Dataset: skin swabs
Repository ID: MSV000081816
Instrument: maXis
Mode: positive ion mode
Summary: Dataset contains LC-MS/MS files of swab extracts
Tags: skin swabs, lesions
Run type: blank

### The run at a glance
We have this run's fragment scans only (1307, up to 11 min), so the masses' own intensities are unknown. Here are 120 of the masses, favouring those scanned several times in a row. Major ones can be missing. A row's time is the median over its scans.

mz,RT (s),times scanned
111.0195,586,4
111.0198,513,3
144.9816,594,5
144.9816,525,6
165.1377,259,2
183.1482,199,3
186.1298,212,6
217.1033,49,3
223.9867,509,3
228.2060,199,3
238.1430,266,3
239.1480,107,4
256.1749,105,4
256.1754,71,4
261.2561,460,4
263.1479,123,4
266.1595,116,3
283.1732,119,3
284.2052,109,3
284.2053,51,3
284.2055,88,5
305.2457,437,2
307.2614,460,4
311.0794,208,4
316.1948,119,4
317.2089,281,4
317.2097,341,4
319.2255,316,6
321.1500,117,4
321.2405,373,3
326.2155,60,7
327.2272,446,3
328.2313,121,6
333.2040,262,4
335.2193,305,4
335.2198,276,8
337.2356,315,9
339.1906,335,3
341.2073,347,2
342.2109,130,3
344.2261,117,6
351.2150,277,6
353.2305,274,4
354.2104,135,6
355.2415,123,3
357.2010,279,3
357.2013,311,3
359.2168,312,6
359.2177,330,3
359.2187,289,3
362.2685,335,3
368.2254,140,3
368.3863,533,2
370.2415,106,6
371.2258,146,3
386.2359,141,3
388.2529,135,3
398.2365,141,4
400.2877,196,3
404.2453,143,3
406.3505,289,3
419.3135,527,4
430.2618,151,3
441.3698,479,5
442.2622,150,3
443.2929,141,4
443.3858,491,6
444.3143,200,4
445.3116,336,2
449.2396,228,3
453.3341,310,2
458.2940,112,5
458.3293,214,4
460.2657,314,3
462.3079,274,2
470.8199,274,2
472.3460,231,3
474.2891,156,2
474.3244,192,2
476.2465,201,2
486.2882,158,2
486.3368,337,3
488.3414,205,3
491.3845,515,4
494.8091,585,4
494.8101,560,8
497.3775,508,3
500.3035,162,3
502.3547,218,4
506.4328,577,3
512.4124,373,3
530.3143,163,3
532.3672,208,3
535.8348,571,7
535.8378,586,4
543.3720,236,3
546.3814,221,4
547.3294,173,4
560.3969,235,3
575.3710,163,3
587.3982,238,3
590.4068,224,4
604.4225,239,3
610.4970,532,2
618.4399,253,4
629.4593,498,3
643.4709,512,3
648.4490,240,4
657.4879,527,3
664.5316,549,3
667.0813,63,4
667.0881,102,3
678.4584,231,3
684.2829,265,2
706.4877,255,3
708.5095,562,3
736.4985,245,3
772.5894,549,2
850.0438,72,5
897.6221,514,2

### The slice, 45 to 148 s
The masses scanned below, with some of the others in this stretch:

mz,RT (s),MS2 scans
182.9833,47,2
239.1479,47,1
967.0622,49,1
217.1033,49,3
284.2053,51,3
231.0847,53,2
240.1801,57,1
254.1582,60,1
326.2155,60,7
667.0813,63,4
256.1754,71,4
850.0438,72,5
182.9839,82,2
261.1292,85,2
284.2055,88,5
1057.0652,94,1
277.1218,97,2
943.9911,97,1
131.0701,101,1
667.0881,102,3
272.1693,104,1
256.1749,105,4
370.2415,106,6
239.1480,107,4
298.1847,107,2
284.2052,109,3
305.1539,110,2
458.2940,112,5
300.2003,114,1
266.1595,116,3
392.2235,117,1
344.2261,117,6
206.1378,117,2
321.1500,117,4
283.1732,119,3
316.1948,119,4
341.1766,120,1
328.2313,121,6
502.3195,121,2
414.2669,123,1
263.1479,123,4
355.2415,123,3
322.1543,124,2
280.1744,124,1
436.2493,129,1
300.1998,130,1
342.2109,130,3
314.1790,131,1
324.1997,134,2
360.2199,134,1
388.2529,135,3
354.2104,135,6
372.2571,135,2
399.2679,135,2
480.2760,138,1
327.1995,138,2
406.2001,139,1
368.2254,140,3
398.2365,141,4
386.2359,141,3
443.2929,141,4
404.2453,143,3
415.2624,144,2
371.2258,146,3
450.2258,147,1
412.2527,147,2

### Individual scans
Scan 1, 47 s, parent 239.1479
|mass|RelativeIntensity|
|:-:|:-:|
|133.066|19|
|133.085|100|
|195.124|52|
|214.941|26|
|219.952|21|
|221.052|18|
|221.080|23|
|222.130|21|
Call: Formula candidates: C10H23O6+ 0.16.

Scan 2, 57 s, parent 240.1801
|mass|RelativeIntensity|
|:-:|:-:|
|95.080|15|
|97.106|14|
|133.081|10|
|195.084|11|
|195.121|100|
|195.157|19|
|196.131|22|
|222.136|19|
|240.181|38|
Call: Precursor loses CH3NO to 195.157, C2H7N to 195.121.

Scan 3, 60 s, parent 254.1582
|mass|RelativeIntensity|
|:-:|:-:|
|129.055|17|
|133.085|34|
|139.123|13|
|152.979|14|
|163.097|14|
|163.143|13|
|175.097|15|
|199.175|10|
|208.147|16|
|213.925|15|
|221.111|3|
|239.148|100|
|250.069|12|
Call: Precursor loses C3H9NO2 to 163.097. Formula candidates: C10H24NO6+ 0.31.

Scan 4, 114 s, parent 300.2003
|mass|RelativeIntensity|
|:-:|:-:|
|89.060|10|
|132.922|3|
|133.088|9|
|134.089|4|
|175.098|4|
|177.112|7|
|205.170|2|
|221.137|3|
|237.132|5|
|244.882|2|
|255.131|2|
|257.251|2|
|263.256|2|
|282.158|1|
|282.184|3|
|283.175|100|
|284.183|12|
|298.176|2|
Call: C12H26O7, seen as [M+NH4]+; assigned to Hexaethylene glycol, OCCOCCOCCOCCOCCOCCO. Likely class: Organooxygen compounds.
Ranked candidates for C12H26O7 [M+NH4]+:
  Hexaethylene glycol, OCCOCCOCCOCCOCCOCCO 0.93
  none of these 0.07
Peak assignments:
  283.175 C12H27O7+ (NH3 lost)
  237.132 C10H21O6+ (*OCCOCCOCCOCCOCCO)
  89.060 C4H9O2+ (*CCOCCO)

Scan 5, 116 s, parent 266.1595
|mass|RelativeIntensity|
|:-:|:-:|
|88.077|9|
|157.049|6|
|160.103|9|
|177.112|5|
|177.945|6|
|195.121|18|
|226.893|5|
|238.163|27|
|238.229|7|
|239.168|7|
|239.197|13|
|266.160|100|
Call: Precursor loses CO to 238.163. Low-mass fragments fit 88.077 C4H10NO+.

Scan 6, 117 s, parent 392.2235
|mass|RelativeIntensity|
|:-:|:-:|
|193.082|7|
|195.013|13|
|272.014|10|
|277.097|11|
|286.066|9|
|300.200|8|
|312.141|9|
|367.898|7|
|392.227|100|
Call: Best ion formula, uncertain: C16H35NNaO8+. This ion alone may not settle the call.

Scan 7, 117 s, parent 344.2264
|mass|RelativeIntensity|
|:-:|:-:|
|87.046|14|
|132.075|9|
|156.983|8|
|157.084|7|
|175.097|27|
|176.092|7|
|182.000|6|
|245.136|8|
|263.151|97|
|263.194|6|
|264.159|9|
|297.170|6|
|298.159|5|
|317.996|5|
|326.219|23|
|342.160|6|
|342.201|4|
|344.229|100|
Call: Best ion formula, uncertain: C14H34NO8+. This scan alone may not settle the call.
Peak assignments:
  344.229 precursor
  326.219 C14H32NO7+ (H2O lost)
  263.151 C12H23O6+
  245.136 C12H21O5+
  176.092 C7H14NO4+
  175.097 C8H15O4+
  87.046 C4H7O2+

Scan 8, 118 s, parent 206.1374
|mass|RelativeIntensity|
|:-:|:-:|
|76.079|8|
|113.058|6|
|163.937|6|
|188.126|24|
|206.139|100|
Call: [M+H]+ of C9H19NO4, probably Dexpanthenol, CC(C)(CO)C(O)C(=O)NCCCO.
Ranked candidates for C9H19NO4 [M+H]+:
  Dexpanthenol, CC(C)(CO)C(O)C(=O)NCCCO 0.76
  none of these 0.24
Peak assignments:
  206.139 precursor
  188.126 C9H18NO3+ (H2O lost)
  113.058 C6H9O2+

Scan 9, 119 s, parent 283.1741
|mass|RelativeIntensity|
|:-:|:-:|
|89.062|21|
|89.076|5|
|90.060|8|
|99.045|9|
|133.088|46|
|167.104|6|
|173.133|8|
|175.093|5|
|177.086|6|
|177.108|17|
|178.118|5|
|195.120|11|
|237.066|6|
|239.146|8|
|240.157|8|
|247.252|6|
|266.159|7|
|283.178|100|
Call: Appears at about the same time as scan 4, and together they fit one molecule, C12H26O7, as [M+NH4]+ there and [M+H]+ here. The ion is then C12H27O7+.

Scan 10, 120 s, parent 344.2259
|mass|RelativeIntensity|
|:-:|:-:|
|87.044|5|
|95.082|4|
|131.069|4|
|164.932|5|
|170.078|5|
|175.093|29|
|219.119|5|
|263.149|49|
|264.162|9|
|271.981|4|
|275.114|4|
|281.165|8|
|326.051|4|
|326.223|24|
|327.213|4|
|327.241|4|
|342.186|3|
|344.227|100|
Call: Best ion formula, uncertain: C14H34NO8+. This scan alone may not settle the call.

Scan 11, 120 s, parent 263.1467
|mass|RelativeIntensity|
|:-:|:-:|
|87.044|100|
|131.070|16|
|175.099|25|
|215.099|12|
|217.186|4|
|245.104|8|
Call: Likely formula C12H22O6 ([M+H]+, ion C12H23O6+).
Peak assignments:
  131.070 C6H11O3+
  87.044 C4H7O2+

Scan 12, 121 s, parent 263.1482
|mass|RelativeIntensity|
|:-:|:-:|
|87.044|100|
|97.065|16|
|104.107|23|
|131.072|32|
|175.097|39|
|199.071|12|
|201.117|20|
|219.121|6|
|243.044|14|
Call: Best ion formula, uncertain: C12H23O6+.
Ranked candidates for C12H22O6 [M+H]+:
  1,5,8,11,14,17-hexaoxaspiro[2.15]octadecane, C1COCCOCC2(COCCOCCO1)CO2 0.20
  1,4,7,10,13,16-hexaoxacyclooctadec-17-ene, C1=COCCOCCOCCOCCOCCO1 0.06
  none of these 0.74
Peak assignments:
  219.121 C10H19O5+ (C2H4O lost)
  175.097 C8H15O4+ (C4H8O2 lost)
  97.065 C6H9O+
  87.044 C4H7O2+

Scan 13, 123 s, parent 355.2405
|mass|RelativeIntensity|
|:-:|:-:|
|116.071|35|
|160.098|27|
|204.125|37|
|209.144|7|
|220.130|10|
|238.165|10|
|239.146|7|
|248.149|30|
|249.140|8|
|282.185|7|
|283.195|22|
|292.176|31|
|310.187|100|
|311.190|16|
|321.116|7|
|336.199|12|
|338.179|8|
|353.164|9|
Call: Low-mass fragments fit 116.071 C5H10NO2+. Formula candidates: C19H35N2O2S+ 0.09.

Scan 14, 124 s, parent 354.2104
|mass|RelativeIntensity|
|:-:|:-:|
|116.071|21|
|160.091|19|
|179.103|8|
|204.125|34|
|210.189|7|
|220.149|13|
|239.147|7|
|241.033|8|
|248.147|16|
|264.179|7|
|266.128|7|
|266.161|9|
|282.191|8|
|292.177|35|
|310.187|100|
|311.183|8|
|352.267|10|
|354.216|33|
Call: Likely formula C15H31NO8 ([M+H]+, ion C15H32NO8+). This scan alone may not settle the call.
Peak assignments:
  354.216 precursor
  310.187 C13H28NO7+ (C2H4O lost)
  292.177 C13H26NO6+ (C2H6O2 lost)
  282.191 C12H28NO6+ (C3H4O2 lost)
  266.161 C11H24NO6+ (C4H8O2 lost)
  264.179 C12H26NO5+ (C3H6O3 lost)
  248.147 C11H22NO5+
  239.147 C10H23O6+
  116.071 C5H10NO2+

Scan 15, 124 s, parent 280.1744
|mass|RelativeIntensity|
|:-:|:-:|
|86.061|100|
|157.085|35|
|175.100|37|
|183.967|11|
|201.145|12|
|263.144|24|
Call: Comes out with scan 11, and together they fit one molecule, C12H22O6, as [M+H]+ there and [M+NH4]+ here. That would make the ion C12H26NO6+.

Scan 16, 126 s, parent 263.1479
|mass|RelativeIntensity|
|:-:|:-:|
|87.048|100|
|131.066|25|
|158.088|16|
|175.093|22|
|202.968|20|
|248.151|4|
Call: Best ion formula, uncertain: C12H23O6+. This scan alone may not settle the call. Some main peaks are unassigned, so the spectrum may be mixed.

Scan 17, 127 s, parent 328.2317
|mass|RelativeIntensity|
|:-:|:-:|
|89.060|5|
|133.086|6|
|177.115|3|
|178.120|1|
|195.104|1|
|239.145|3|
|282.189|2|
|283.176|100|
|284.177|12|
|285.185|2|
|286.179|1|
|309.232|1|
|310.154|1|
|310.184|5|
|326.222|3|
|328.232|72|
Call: Tentatively CCOCCOCCOCCOCCOCCOCCO (C14H30O7, [M+NH4]+). Likely class: Organooxygen compounds. This scan alone may not settle the call.
Ranked candidates for C14H30O7 [M+NH4]+:
  CCOCCOCCOCCOCCOCCOCCO 0.56
  none of these 0.44
Peak assignments:
  328.232 precursor
  283.176 C12H27O7+ (C2H7N lost)
  133.086 C6H13O3+
  89.060 C4H9O2+

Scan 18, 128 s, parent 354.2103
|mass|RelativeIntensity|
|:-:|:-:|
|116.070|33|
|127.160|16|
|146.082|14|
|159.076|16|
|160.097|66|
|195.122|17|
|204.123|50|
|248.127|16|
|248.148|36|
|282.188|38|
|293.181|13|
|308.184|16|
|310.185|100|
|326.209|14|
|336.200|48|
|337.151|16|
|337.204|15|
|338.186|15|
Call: Precursor loses H2O to 336.200. Formula candidates: C15H32NO8+ 0.78. Under C15H32NO8+: fragment formulas: 336.200 C15H30NO7+, 310.185 C13H28NO7+, 282.188 C12H28NO6+, 248.148 C11H22NO5+, 204.123 C9H18NO4+, 195.122 C8H19O5+, 160.097 C7H14NO3+, 146.082 C6H12NO3+, 116.070 C5H10NO2+.

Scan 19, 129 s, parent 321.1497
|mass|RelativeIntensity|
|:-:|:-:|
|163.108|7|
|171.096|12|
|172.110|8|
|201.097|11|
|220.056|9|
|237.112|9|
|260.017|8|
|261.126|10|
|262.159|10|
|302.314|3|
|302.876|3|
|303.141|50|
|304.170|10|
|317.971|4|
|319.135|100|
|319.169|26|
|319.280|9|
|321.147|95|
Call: Precursor loses H2O to 303.141, C2H4O2 to 261.126.

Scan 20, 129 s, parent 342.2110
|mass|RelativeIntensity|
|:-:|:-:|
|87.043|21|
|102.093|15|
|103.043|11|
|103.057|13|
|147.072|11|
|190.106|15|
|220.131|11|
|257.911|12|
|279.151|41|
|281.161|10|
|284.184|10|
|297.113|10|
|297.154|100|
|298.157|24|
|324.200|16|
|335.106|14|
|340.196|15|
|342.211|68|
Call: Precursor loses H2O to 324.200, C2H7N to 297.154. Low-mass fragments fit 87.043 C4H7O2+.

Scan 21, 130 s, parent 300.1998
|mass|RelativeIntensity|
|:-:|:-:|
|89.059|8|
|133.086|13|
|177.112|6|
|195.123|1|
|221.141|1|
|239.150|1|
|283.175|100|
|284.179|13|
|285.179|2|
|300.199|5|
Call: C12H26O7, seen as [M+NH4]+; assigned to Hexaethylene glycol, OCCOCCOCCOCCOCCOCCO. Likely class: Organooxygen compounds.
Ranked candidates for C12H26O7 [M+NH4]+:
  Hexaethylene glycol, OCCOCCOCCOCCOCCOCCO 0.96
  none of these 0.04
Peak assignments:
  300.199 precursor
  283.175 C12H27O7+ (NH3 lost)
  133.086 C6H13O3+ (*CCOCCOCCO)
  89.059 C4H9O2+ (*CCOCCO)

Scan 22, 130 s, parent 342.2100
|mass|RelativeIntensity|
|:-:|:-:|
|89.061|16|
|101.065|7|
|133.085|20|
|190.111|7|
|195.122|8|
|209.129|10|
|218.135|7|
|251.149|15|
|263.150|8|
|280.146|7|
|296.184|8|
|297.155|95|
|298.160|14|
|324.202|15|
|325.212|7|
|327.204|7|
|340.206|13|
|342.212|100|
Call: Precursor loses H2O to 324.202, C2H7N to 297.155, C3H9NO2 to 251.149. Formula candidates: C14H32NO8+ 0.62. Under C14H32NO8+: fragments: 324.202 C14H30NO7+, 297.155 C12H25O8+, 263.150 C12H23O6+, 251.149 C11H23O6+, 195.122 C8H19O5+, 133.085 C6H13O3+, 89.061 C4H9O2+.

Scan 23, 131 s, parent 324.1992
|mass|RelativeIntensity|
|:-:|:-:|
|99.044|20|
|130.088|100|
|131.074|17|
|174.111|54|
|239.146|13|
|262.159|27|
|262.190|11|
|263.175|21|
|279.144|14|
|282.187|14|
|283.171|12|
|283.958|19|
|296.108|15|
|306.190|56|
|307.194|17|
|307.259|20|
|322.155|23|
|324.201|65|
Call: Best ion formula, uncertain: C14H30NO7+. This ion alone may not settle the call.
Peak assignments:
  324.201 precursor
  306.190 C14H28NO6+ (H2O lost)
  279.144 C12H23O7+ (C2H7N lost)
  174.111 C8H16NO3+
  130.088 C6H12NO2+
  99.044 C5H7O2+

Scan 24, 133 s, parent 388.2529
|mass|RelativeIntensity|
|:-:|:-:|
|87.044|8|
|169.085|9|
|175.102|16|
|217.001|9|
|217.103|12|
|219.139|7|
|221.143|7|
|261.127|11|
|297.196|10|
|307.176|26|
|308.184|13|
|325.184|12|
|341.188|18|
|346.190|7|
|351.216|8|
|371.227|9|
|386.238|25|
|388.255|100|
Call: Best ion formula, uncertain: C16H38NO9+. This scan alone may not settle the call.

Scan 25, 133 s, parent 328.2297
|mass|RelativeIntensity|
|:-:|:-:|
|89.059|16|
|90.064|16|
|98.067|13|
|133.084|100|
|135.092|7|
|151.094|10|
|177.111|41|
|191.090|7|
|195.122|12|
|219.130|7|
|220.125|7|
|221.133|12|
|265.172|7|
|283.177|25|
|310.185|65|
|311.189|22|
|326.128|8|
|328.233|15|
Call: Best ion formula, uncertain: C14H34NO7+. This scan alone may not settle the call.
Ranked candidates for C14H30O7 [M+NH4]+:
  CCOCCOCCOCCOCCOCCOCCO 0.33
  none of these 0.67
Peak assignments:
  328.233 precursor
  283.177 C12H27O7+ (C2H7N lost)
  195.122 C8H19O5+
  177.111 C8H17O4+
  133.084 C6H13O3+
  89.059 C4H9O2+

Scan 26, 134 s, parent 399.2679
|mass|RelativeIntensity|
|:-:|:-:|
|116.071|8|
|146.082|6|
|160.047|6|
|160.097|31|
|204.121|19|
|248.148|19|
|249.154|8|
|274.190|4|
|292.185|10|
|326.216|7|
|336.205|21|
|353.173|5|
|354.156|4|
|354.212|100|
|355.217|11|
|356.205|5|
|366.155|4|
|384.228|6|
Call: Precursor loses C2H7N to 354.212. Low-mass fragments fit 116.071 C5H10NO2+.

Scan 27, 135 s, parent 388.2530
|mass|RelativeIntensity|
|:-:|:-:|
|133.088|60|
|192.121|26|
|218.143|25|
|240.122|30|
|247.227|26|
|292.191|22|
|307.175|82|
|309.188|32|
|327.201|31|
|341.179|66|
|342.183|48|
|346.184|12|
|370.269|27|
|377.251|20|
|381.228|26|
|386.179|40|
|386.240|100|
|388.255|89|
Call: The ion is C16H38NO9+. This scan alone may not settle the call.

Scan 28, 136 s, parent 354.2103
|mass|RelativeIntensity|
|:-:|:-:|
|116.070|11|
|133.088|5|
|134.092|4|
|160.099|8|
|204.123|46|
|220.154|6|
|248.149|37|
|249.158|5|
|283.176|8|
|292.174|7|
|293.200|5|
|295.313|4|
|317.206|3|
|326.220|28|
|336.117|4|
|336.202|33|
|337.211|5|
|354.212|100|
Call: Likely formula C15H31NO8 ([M+H]+, ion C15H32NO8+).
Peak assignments:
  354.212 precursor
  336.202 C15H30NO7+ (H2O lost)
  326.220 C14H32NO7+ (CO lost)
  292.174 C13H26NO6+ (C2H6O2 lost)
  283.176 C12H27O7+ (C3H5NO lost)
  248.149 C11H22NO5+
  220.154 C10H22NO4+
  204.123 C9H18NO4+
  116.070 C5H10NO2+

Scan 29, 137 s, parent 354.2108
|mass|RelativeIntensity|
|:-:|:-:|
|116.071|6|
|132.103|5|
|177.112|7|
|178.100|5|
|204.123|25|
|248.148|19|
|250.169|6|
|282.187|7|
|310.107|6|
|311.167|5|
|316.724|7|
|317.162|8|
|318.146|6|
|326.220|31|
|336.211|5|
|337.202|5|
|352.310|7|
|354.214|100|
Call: Likely formula C15H31NO8 ([M+H]+, ion C15H32NO8+). This scan alone may not settle the call.
Peak assignments:
  354.214 precursor
  326.220 C14H32NO7+ (CO lost)
  311.167 C13H27O8+ (C2H5N lost)
  248.148 C11H22NO5+
  204.123 C9H18NO4+
  177.112 C8H17O4+
  132.103 C6H14NO2+
  116.071 C5H10NO2+

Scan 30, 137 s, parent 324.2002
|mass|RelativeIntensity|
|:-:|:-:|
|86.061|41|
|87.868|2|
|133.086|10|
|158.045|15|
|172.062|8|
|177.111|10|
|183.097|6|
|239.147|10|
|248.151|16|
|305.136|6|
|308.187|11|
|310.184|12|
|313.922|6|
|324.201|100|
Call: Best ion formula, uncertain: C14H30NO7+. This ion alone may not settle the call.
Peak assignments:
  324.201 precursor
  310.184 C13H28NO7+ (CH2 lost)
  248.151 C11H22NO5+ (C3H8O2 lost)
  239.147 C10H23O6+ (C4H7NO lost)
  177.111 C8H17O4+
  172.062 C7H10NO4+
  158.045 C6H8NO4+
  133.086 C6H13O3+
  86.061 C4H8NO+

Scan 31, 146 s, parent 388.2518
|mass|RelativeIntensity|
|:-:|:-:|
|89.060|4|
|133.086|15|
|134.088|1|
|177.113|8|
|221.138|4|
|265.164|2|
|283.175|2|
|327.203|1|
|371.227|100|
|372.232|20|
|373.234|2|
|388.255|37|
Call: [M+NH4]+ of C16H34O9, probably Octaethylene glycol, OCCOCCOCCOCCOCCOCCOCCOCCO. Likely class: Organooxygen compounds.
Ranked candidates for C16H34O9 [M+NH4]+:
  Octaethylene glycol, OCCOCCOCCOCCOCCOCCOCCOCCO 0.89
  none of these 0.11
Peak assignments:
  388.255 precursor
  371.227 C16H35O9+ (NH3 lost)
  177.113 C8H17O4+ (*CCOCCOCCOCCO)
  133.086 C6H13O3+ (*CCOCCOCCO)
  89.060 C4H9O2+ (*CCOCCO)

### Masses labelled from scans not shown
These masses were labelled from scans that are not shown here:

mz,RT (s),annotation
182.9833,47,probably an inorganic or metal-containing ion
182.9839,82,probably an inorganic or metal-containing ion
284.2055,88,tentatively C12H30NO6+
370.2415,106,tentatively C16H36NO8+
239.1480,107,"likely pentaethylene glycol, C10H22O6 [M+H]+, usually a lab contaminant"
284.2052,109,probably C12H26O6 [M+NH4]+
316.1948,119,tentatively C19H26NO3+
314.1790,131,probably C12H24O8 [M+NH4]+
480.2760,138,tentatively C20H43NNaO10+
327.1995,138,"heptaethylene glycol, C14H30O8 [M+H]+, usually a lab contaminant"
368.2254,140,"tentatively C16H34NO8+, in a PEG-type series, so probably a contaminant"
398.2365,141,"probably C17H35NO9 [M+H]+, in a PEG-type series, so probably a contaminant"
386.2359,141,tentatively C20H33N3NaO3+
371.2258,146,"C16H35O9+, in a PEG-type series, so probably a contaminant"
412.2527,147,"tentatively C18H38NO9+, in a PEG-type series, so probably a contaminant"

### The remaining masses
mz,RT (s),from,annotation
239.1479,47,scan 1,unknown
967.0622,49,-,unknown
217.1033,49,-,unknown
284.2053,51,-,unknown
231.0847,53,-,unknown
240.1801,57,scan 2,unknown
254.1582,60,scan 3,unknown
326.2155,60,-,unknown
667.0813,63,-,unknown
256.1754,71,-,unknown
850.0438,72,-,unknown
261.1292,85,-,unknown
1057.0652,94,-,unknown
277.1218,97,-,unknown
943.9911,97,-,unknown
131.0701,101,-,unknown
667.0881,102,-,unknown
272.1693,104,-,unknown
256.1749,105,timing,"probably [M+NH4]+ of the molecule that gives 239.1480 (likely pentaethylene glycol), usually a lab contaminant"
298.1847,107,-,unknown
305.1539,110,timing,"probably [M+Na]+ of the molecule that gives 300.2003 (Hexaethylene glycol), usually a lab contaminant"
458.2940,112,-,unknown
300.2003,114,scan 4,"Hexaethylene glycol, C12H26O7 [M+NH4]+, usually a lab contaminant"
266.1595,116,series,"likely an ethoxylated polymer, one of a series with steps of C2H4O"
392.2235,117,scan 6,tentatively C16H35NNaO8+
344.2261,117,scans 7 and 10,tentatively C14H34NO8+
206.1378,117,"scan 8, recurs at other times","likely Dexpanthenol, C9H19NO4 [M+H]+ (perhaps background, or a peak's tail)"
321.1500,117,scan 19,unknown
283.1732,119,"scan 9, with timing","probably [M+H]+ of the molecule that gives 300.2003 (Hexaethylene glycol), usually a lab contaminant"
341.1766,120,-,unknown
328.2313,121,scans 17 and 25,"tentatively CCOCCOCCOCCOCCOCCOCCO, C14H30O7 [M+NH4]+, usually a lab contaminant"
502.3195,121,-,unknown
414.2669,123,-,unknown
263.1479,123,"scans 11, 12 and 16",probably C12H22O6 [M+H]+
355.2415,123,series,"likely an ethoxylated polymer, one of a series with steps of C2H4O"
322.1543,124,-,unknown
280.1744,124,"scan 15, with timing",probably [M+NH4]+ of the molecule that gives 263.1479 (C12H22O6)
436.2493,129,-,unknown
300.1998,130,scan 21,"Hexaethylene glycol, C12H26O7 [M+NH4]+, usually a lab contaminant"
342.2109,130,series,"likely an ethoxylated polymer, one of a series with steps of C2H4O"
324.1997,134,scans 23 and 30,"tentatively C14H30NO7+, in a PEG-type series, so probably a contaminant"
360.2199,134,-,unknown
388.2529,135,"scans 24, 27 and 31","likely Octaethylene glycol, C16H34O9 [M+NH4]+, usually a lab contaminant"
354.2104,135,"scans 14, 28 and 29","probably C15H31NO8 [M+H]+, in a PEG-type series, so probably a contaminant"
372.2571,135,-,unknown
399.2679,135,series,"likely an ethoxylated polymer, one of a series with steps of C2H4O"
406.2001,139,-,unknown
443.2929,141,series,"likely an ethoxylated polymer, one of a series with steps of C2H4O"
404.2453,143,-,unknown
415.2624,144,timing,"probably [M+NH4]+ of the molecule that gives 398.2365 (C17H35NO9), in a PEG-type series, so probably a contaminant"
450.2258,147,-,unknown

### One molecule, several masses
- At 107 s, 2 masses probably come from one molecule, likely pentaethylene glycol (C10H22O6), usually a lab contaminant: 239.1480 [M+H]+ and 256.1749 [M+NH4]+.
- At 114 s, 3 masses probably come from one molecule, Hexaethylene glycol (C12H26O7), usually a lab contaminant: 300.2003 [M+NH4]+, 283.1732 [M+H]+ and 305.1539 [M+Na]+.
- At 123 s, 2 masses probably come from one molecule, C12H22O6: 263.1479 [M+H]+ and 280.1744 [M+NH4]+.
- At 141 s, 2 masses probably come from one molecule, C17H35NO9, in a PEG-type series, so probably a contaminant: 398.2365 [M+H]+ and 415.2624 [M+NH4]+.